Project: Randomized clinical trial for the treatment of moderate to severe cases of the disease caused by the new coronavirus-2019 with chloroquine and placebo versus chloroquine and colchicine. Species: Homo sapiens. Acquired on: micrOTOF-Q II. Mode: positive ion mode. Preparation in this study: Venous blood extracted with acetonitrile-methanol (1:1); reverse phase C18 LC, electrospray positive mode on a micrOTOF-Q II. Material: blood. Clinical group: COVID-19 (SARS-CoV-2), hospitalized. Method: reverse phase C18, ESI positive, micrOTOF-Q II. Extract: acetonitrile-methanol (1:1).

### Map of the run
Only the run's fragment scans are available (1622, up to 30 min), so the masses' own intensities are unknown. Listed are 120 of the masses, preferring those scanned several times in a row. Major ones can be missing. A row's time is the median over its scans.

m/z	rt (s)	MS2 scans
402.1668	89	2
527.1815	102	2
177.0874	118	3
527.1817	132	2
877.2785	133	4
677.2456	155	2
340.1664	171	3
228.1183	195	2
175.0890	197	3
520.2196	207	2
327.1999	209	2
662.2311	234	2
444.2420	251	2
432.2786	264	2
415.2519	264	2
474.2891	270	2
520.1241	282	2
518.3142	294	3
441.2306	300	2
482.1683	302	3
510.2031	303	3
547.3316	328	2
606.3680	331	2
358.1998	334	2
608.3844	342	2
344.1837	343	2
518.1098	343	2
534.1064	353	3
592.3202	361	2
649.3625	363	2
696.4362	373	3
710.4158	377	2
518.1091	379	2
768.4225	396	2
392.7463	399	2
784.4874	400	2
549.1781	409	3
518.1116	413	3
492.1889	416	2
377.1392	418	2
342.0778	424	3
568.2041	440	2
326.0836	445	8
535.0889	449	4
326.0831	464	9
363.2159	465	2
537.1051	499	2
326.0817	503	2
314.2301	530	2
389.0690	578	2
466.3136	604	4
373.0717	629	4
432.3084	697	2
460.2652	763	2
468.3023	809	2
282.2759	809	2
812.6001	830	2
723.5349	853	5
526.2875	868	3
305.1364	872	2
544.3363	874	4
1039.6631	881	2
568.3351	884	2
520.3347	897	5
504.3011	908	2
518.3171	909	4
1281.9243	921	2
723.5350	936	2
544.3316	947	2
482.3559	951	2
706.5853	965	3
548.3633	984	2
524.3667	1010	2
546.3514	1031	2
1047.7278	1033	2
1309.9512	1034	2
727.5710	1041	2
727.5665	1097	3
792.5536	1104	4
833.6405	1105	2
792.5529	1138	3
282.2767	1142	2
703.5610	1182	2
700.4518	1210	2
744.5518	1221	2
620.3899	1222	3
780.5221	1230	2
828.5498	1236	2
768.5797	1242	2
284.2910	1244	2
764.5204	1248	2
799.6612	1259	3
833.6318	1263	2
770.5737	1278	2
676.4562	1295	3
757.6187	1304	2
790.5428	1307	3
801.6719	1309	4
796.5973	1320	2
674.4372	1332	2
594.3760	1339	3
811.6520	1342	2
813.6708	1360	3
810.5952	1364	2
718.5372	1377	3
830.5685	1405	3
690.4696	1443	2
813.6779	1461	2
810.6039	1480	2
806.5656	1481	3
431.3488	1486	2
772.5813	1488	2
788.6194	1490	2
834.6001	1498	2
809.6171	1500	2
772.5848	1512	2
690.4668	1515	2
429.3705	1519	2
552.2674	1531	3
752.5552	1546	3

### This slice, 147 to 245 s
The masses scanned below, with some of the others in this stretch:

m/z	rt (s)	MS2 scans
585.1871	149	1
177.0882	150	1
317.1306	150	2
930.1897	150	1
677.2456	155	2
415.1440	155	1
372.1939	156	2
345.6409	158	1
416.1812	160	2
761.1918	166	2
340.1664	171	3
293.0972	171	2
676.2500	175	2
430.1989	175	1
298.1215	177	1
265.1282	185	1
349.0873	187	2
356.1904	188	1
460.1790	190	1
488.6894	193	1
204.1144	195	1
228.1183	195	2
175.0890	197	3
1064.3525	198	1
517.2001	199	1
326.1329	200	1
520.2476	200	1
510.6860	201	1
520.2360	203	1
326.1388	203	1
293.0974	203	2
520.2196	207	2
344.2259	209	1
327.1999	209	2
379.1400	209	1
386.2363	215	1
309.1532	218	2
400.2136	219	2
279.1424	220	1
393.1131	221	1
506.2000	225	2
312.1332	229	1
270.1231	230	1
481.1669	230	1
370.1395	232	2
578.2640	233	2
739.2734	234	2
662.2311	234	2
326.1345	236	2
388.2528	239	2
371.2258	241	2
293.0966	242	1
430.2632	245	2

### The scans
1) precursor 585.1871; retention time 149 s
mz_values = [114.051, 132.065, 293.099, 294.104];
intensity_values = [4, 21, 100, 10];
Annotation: The ion is C20H33N4O16+. Confidence 0.98. Likely class: Carboxylic acids and derivatives.
Peak assignments:
132.065: C5H10NO3+

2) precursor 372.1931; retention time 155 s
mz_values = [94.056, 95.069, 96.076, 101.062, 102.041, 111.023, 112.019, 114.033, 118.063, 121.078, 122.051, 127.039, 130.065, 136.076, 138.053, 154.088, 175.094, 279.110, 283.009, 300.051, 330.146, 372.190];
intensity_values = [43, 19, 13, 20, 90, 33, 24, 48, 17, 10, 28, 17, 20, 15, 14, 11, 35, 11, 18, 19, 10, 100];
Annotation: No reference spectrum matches. No formula scored well. Losses from the precursor: C3H6 to 330.146. Small ions: 130.065 C9H8N+.

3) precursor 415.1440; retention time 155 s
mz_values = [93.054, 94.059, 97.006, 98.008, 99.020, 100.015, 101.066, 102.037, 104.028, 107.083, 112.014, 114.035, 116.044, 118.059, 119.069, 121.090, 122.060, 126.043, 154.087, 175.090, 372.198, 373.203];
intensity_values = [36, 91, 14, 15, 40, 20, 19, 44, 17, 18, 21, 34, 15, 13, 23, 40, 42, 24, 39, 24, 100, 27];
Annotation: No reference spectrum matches. No formula scored well. Small ions: 154.087 C8H12NO2+, 119.069 C5H11O3+, 93.054 C3H9O3+.

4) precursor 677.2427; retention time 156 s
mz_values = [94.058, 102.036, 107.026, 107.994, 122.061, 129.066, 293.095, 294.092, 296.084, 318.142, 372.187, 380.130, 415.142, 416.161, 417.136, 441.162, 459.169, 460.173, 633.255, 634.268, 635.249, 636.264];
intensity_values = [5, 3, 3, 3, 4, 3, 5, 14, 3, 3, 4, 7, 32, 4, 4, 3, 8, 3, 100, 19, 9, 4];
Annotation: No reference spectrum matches. No formula scored well. Losses from the precursor: CO2 to 633.255.

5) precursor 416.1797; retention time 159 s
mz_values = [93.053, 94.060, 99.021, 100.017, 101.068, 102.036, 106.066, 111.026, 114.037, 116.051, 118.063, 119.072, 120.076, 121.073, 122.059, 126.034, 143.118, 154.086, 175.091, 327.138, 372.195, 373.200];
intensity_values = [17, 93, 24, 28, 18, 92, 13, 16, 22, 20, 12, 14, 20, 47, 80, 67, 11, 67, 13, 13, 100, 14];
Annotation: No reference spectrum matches. No formula scored well. Small ions: 106.066 C7H8N+, 93.053 C3H9O3+.

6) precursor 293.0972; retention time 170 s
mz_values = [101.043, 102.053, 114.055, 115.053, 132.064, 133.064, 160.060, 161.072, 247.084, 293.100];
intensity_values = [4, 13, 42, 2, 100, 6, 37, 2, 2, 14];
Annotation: [M+H]+ of C10H16N2O8: EDTA, O=C(O)CN(CCN(CC(=O)O)CC(=O)O)CC(=O)O. Confidence 0.95. Likely class: Carboxylic acids and derivatives.
Peak assignments:
102.053: C4H8NO2+ (C6H9NO6 lost)
114.055: C5H8NO2+ (C5H9NO6 lost)
132.064: C5H10NO3+ (C5H7NO5 lost)
133.064: C9H9O+
160.060: C6H10NO4+ (*CCN(CC(=O)O)CC(=O)O)
293.100: precursor
Candidates for C10H16N2O8 [M+H]+, with the chance of each:
EDTA, O=C(O)CN(CCN(CC(=O)O)CC(=O)O)CC(=O)O 0.95
something else 0.05

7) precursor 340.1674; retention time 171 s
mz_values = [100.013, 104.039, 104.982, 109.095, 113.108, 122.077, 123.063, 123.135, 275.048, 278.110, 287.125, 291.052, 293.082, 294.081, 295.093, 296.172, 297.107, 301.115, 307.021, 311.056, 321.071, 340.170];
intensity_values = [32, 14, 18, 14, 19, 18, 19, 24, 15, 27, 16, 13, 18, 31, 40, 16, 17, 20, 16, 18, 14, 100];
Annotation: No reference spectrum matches. No formula scored well. Small ions: 113.108 C6H13N2+.

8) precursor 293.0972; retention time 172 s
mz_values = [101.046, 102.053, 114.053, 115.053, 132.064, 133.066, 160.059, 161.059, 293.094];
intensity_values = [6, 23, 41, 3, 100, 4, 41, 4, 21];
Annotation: Putatively EDTA (C10H16N2O8, [M+H]+): O=C(O)CN(CCN(CC(=O)O)CC(=O)O)CC(=O)O. Compound class: Organic acids and derivatives / Carboxylic acids and derivatives.
Peak assignments:
132.064: C5H10NO3+ (C5H7NO5 lost)
160.059: C6H10NO4+ (*CCN(CC(=O)O)CC(=O)O)
293.094: precursor

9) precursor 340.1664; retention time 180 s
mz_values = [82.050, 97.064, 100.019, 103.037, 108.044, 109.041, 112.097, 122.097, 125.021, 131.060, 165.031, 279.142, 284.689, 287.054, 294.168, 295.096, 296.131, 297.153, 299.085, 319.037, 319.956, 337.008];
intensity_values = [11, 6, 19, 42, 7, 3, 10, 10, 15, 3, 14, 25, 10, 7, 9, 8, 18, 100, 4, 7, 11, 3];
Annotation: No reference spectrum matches. No formula scored well. Small ions: 122.097 C8H12N+, 103.037 C4H7O3+.

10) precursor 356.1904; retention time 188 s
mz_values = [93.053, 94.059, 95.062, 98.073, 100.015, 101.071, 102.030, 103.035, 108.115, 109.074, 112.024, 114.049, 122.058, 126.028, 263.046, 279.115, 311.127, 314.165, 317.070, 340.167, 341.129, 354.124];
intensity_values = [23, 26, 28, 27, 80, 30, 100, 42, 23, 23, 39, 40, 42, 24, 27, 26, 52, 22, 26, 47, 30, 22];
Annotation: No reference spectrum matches. No formula scored well. Small ions: 101.071 C4H9N2O+, 93.053 C3H9O3+.

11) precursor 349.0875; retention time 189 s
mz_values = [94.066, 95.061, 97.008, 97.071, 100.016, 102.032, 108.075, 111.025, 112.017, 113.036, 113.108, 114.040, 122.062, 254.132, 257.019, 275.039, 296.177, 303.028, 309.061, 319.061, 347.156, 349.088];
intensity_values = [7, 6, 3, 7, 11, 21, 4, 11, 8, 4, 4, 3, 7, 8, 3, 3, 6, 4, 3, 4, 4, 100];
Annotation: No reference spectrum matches. No formula scored well. Small ions: 113.108 C6H13N2+, 95.061 C5H7N2+, 94.066 C6H8N+.

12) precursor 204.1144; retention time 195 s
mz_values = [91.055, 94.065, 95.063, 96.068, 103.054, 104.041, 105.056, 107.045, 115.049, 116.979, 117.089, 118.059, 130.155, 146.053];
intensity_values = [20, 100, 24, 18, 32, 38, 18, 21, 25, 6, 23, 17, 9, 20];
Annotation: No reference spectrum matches. No formula scored well. Small ions: 94.065 C6H8N+, 91.055 C7H7+.

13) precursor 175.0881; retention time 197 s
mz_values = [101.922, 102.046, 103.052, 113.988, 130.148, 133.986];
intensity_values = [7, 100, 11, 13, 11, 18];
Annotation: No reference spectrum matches. Formula candidates: C8H16O2P+ 0.15.

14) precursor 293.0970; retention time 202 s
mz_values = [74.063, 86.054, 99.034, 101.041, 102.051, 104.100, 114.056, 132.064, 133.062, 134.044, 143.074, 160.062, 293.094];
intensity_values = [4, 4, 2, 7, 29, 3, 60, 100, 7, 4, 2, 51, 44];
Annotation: [M+H]+ of C10H16N2O8, probably EDTA, O=C(O)CN(CCN(CC(=O)O)CC(=O)O)CC(=O)O. Confidence 0.89. Likely class: Carboxylic acids and derivatives.
Peak assignments:
114.056: C5H8NO2+ (C5H9NO6 lost)
132.064: C5H10NO3+ (C5H7NO5 lost)
293.094: precursor
Candidates for C10H16N2O8 [M+H]+, with the chance of each:
EDTA, O=C(O)CN(CCN(CC(=O)O)CC(=O)O)CC(=O)O 0.89
something else 0.11

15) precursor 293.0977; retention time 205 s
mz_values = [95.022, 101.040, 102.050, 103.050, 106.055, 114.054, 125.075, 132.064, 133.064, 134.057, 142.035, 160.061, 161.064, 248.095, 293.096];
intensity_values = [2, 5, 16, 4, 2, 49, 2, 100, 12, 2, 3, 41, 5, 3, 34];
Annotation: [M+H]+ of C10H16N2O8: EDTA, O=C(O)CN(CCN(CC(=O)O)CC(=O)O)CC(=O)O. Confidence 0.94. Likely class: Carboxylic acids and derivatives.
Peak assignments:
103.050: C3H7N2O2+ (C7H10O6 lost)
114.054: C5H8NO2+ (C5H9NO6 lost)
132.064: C5H10NO3+ (C5H7NO5 lost)
133.064: C9H9O+
160.061: C6H10NO4+ (*CCN(CC(=O)O)CC(=O)O)
293.096: precursor
Candidates for C10H16N2O8 [M+H]+, with the chance of each:
EDTA, O=C(O)CN(CCN(CC(=O)O)CC(=O)O)CC(=O)O 0.94
something else 0.06

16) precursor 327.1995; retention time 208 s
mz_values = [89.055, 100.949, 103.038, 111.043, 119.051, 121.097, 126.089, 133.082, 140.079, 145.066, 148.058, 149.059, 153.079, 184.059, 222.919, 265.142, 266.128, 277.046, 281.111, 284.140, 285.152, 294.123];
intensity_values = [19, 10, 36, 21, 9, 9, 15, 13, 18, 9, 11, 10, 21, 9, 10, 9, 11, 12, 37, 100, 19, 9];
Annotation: Tentative composition C14H31O8+.

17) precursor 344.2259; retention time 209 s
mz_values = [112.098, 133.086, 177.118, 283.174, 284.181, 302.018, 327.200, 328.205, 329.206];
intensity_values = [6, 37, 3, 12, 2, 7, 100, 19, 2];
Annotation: [M+NH4]+ of C14H30O8; probably heptaethylene glycol, OCCOCCOCCOCCOCCOCCOCCO or a near isomer. Confidence 0.88. Likely class: Organooxygen compounds.
Peak assignments:
133.086: C6H13O3+
283.174: C12H27O7+ (C2H7NO lost)
327.200: C14H31O8+ (NH3 lost)
Candidates for C14H30O8 [M+NH4]+, with the chance of each:
heptaethylene glycol, OCCOCCOCCOCCOCCOCCOCCO 0.47
something else 0.53

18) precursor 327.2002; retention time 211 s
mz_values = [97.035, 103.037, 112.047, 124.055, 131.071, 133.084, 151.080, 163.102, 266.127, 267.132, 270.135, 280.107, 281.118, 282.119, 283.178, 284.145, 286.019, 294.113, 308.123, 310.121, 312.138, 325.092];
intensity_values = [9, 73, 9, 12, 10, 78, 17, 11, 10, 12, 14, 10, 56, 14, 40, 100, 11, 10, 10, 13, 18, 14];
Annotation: Comes out with scan 17, and together they fit one molecule, C14H30O8, as [M+NH4]+ there and [M+H]+ here. Tentatively heptaethylene glycol, OCCOCCOCCOCCOCCOCCOCCO (C14H30O8, [M+H]+).

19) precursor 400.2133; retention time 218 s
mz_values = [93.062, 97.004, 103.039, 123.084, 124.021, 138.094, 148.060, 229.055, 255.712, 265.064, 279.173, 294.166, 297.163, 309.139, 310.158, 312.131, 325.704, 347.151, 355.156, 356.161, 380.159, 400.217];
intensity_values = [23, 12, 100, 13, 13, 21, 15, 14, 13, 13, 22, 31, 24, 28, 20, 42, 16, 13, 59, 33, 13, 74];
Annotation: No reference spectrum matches. No formula scored well. Losses from the precursor: C2H7N to 355.156. Small ions: 103.039 C4H7O3+.

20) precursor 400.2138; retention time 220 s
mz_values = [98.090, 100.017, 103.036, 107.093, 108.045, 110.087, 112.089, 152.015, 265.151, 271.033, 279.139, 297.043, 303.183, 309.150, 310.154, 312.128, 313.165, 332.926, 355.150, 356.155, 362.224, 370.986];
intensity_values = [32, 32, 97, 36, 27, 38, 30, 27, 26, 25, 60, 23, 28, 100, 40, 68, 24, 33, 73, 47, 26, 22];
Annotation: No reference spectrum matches. No formula scored well. Losses from the precursor: C3H9NO2 to 309.150.

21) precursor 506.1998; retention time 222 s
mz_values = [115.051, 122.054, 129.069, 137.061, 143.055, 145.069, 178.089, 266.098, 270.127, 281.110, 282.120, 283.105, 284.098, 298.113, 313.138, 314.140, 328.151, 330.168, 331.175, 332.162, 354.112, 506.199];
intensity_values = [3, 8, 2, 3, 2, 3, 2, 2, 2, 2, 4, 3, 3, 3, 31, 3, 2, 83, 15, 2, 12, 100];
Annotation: Likely formula C25H31NO10 ([M+H]+, ion C25H32NO10+). Confidence 0.87.
Peak assignments:
282.120: C10H20NO8+
330.168: C19H24NO4+ (C6H8O6 lost)
331.175: C16H27O7+ (C9H5NO3 lost)
506.199: precursor

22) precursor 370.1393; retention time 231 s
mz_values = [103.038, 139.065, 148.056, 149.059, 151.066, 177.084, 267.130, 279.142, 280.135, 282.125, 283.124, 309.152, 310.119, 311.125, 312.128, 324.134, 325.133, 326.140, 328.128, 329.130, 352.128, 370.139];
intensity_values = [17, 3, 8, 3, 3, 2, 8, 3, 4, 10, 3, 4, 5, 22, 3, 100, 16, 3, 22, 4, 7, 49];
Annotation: [M+H]+ of C16H20FN3O6; a weak lead is CC(=O)NCC1CN(c2ccc(N(CCO)CC(=O)O)c(F)c2)C(=O)O1 or something close to it. Confidence 0.51. Likely class: Carboxylic acids and derivatives.
Peak assignments:
103.038: C4H7O3+
148.056: C9H7FN+
310.119: C14H17FN3O4+ (C2H4O2 lost)
311.125: C14H19N2O6+ (C2H2FN lost)
324.134: C15H19FN3O4+ (CH2O2 lost)
328.128: C14H19FN3O5+ (C2H2O lost)
352.128: C16H19FN3O5+ (H2O lost)
370.139: precursor
Candidates for C16H20FN3O6 [M+H]+, with the chance of each:
CC(=O)NCC1CN(c2ccc(N(CCO)CC(=O)O)c(F)c2)C(=O)O1 0.29
CC(=O)NCC1CN(c2ccc(NCCOCC(=O)O)c(F)c2)C(=O)O1 0.16
something else 0.55

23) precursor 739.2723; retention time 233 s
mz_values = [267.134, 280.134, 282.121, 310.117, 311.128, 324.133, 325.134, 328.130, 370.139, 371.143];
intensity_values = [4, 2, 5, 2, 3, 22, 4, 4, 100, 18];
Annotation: Appears at about the same time as scan 22, and the two masses fit one molecule, C16H20FN3O6, as [M+H]+ there and [2M+H]+ here. So this ion is probably C32H41F2N6O12+.

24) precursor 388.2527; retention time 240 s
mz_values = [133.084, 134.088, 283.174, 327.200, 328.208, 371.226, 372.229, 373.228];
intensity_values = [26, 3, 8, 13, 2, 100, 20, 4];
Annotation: [M+NH4]+ of C16H34O9, probably Octaethylene glycol, OCCOCCOCCOCCOCCOCCOCCOCCO. Confidence 0.88. Likely class: Organooxygen compounds.
Peak assignments:
133.084: C6H13O3+ (*CCOCCOCCO)
283.174: C12H27O7+ (*OCCOCCOCCOCCOCCOCCO)
327.200: C14H31O8+ (*OCCOCCOCCOCCOCCOCCOCCO)
371.226: C16H35O9+ (NH3 lost)
Candidates for C16H34O9 [M+NH4]+, with the chance of each:
Octaethylene glycol, OCCOCCOCCOCCOCCOCCOCCOCCO 0.88
something else 0.12

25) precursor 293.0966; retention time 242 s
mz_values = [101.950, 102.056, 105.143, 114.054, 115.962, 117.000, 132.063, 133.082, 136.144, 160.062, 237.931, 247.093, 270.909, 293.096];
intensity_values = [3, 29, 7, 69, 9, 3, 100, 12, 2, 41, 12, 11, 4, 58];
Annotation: [M+H]+ of C10H16N2O8: EDTA, O=C(O)CN(CCN(CC(=O)O)CC(=O)O)CC(=O)O. Confidence 0.92. Likely class: Carboxylic acids and derivatives.
Peak assignments:
102.056: C4H8NO2+ (C6H9NO6 lost)
114.054: C5H8NO2+ (C5H9NO6 lost)
160.062: C6H10NO4+ (*CCN(CC(=O)O)CC(=O)O)
247.093: C9H15N2O6+ (CH2O2 lost)
293.096: precursor
Candidates for C10H16N2O8 [M+H]+, with the chance of each:
EDTA, O=C(O)CN(CCN(CC(=O)O)CC(=O)O)CC(=O)O 0.92
something else 0.08

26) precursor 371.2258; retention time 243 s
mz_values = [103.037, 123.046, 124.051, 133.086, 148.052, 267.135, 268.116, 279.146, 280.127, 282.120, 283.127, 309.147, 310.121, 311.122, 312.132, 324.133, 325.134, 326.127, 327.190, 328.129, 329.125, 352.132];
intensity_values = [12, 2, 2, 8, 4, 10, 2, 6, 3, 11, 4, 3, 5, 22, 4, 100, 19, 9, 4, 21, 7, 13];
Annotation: Appears at about the same time as scan 24, and together they fit one molecule, C16H34O9, as [M+NH4]+ there and [M+H]+ here. That would make the ion C16H35O9+.

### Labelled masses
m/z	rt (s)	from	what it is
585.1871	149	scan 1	C20H33N4O16+
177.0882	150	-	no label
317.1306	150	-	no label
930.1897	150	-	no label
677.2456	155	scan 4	no label
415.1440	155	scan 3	no label
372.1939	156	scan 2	no label
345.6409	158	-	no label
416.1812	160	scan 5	no label
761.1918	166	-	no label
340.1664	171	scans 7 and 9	no label
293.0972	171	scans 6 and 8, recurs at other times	EDTA, C10H16N2O8 [M+H]+, usually a lab contaminant (perhaps background, or a peak's tail)
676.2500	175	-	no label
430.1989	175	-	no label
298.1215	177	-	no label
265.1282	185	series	probably an ethoxylated polymer, in a series 44.026 Da apart in neutral mass
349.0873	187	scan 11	no label
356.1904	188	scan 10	no label
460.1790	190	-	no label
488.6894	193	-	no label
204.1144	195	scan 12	no label
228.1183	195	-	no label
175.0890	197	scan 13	no label
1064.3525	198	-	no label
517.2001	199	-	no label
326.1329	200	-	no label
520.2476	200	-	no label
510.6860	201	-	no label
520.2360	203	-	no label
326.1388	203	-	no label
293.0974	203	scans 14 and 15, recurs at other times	likely EDTA, C10H16N2O8 [M+H]+, usually a lab contaminant (perhaps background, or a peak's tail)
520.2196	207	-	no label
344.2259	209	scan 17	likely heptaethylene glycol or an isomer, C14H30O8 [M+NH4]+, usually a lab contaminant
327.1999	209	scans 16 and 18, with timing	probably [M+H]+ of the molecule that gives 344.2259 (likely heptaethylene glycol or an isomer), usually a lab contaminant
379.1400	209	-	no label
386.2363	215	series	probably an ethoxylated polymer, in a series 44.026 Da apart in neutral mass
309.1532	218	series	probably an ethoxylated polymer, in a series 44.026 Da apart in neutral mass
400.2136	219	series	probably an ethoxylated polymer, in a series 44.026 Da apart in neutral mass
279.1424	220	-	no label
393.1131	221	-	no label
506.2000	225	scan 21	probably C25H31NO10 [M+H]+
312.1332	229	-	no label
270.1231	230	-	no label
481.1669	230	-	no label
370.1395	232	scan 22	tentatively CC(=O)NCC1CN(c2ccc(N(CCO)CC(=O)O)c(F)c2)C(=O)O1 or an isomer, C16H20FN3O6 [M+H]+
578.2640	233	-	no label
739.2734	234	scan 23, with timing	probably [2M+H]+ of the molecule that gives 370.1395 (C16H20FN3O6)
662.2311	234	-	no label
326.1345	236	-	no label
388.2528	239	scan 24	likely Octaethylene glycol, C16H34O9 [M+NH4]+, usually a lab contaminant
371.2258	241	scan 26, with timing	probably [M+H]+ of the molecule that gives 388.2528 (likely Octaethylene glycol), usually a lab contaminant
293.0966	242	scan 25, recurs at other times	EDTA, C10H16N2O8 [M+H]+, usually a lab contaminant (perhaps background, or a peak's tail)
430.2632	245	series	probably an ethoxylated polymer, in a series 44.026 Da apart in neutral mass

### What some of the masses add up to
- At 209 s, 2 masses probably come from one molecule, likely heptaethylene glycol or an isomer (C14H30O8), usually a lab contaminant: 344.2259 [M+NH4]+ and 327.1999 [M+H]+.
- At 232 s, 2 masses probably come from one molecule, tentatively CC(=O)NCC1CN(c2ccc(N(CCO)CC(=O)O)c(F)c2)C(=O)O1 or an isomer (C16H20FN3O6): 370.1395 [M+H]+ and 739.2734 [2M+H]+.
- At 239 s, 2 masses probably come from one molecule, likely Octaethylene glycol (C16H34O9), usually a lab contaminant: 388.2528 [M+NH4]+ and 371.2258 [M+H]+.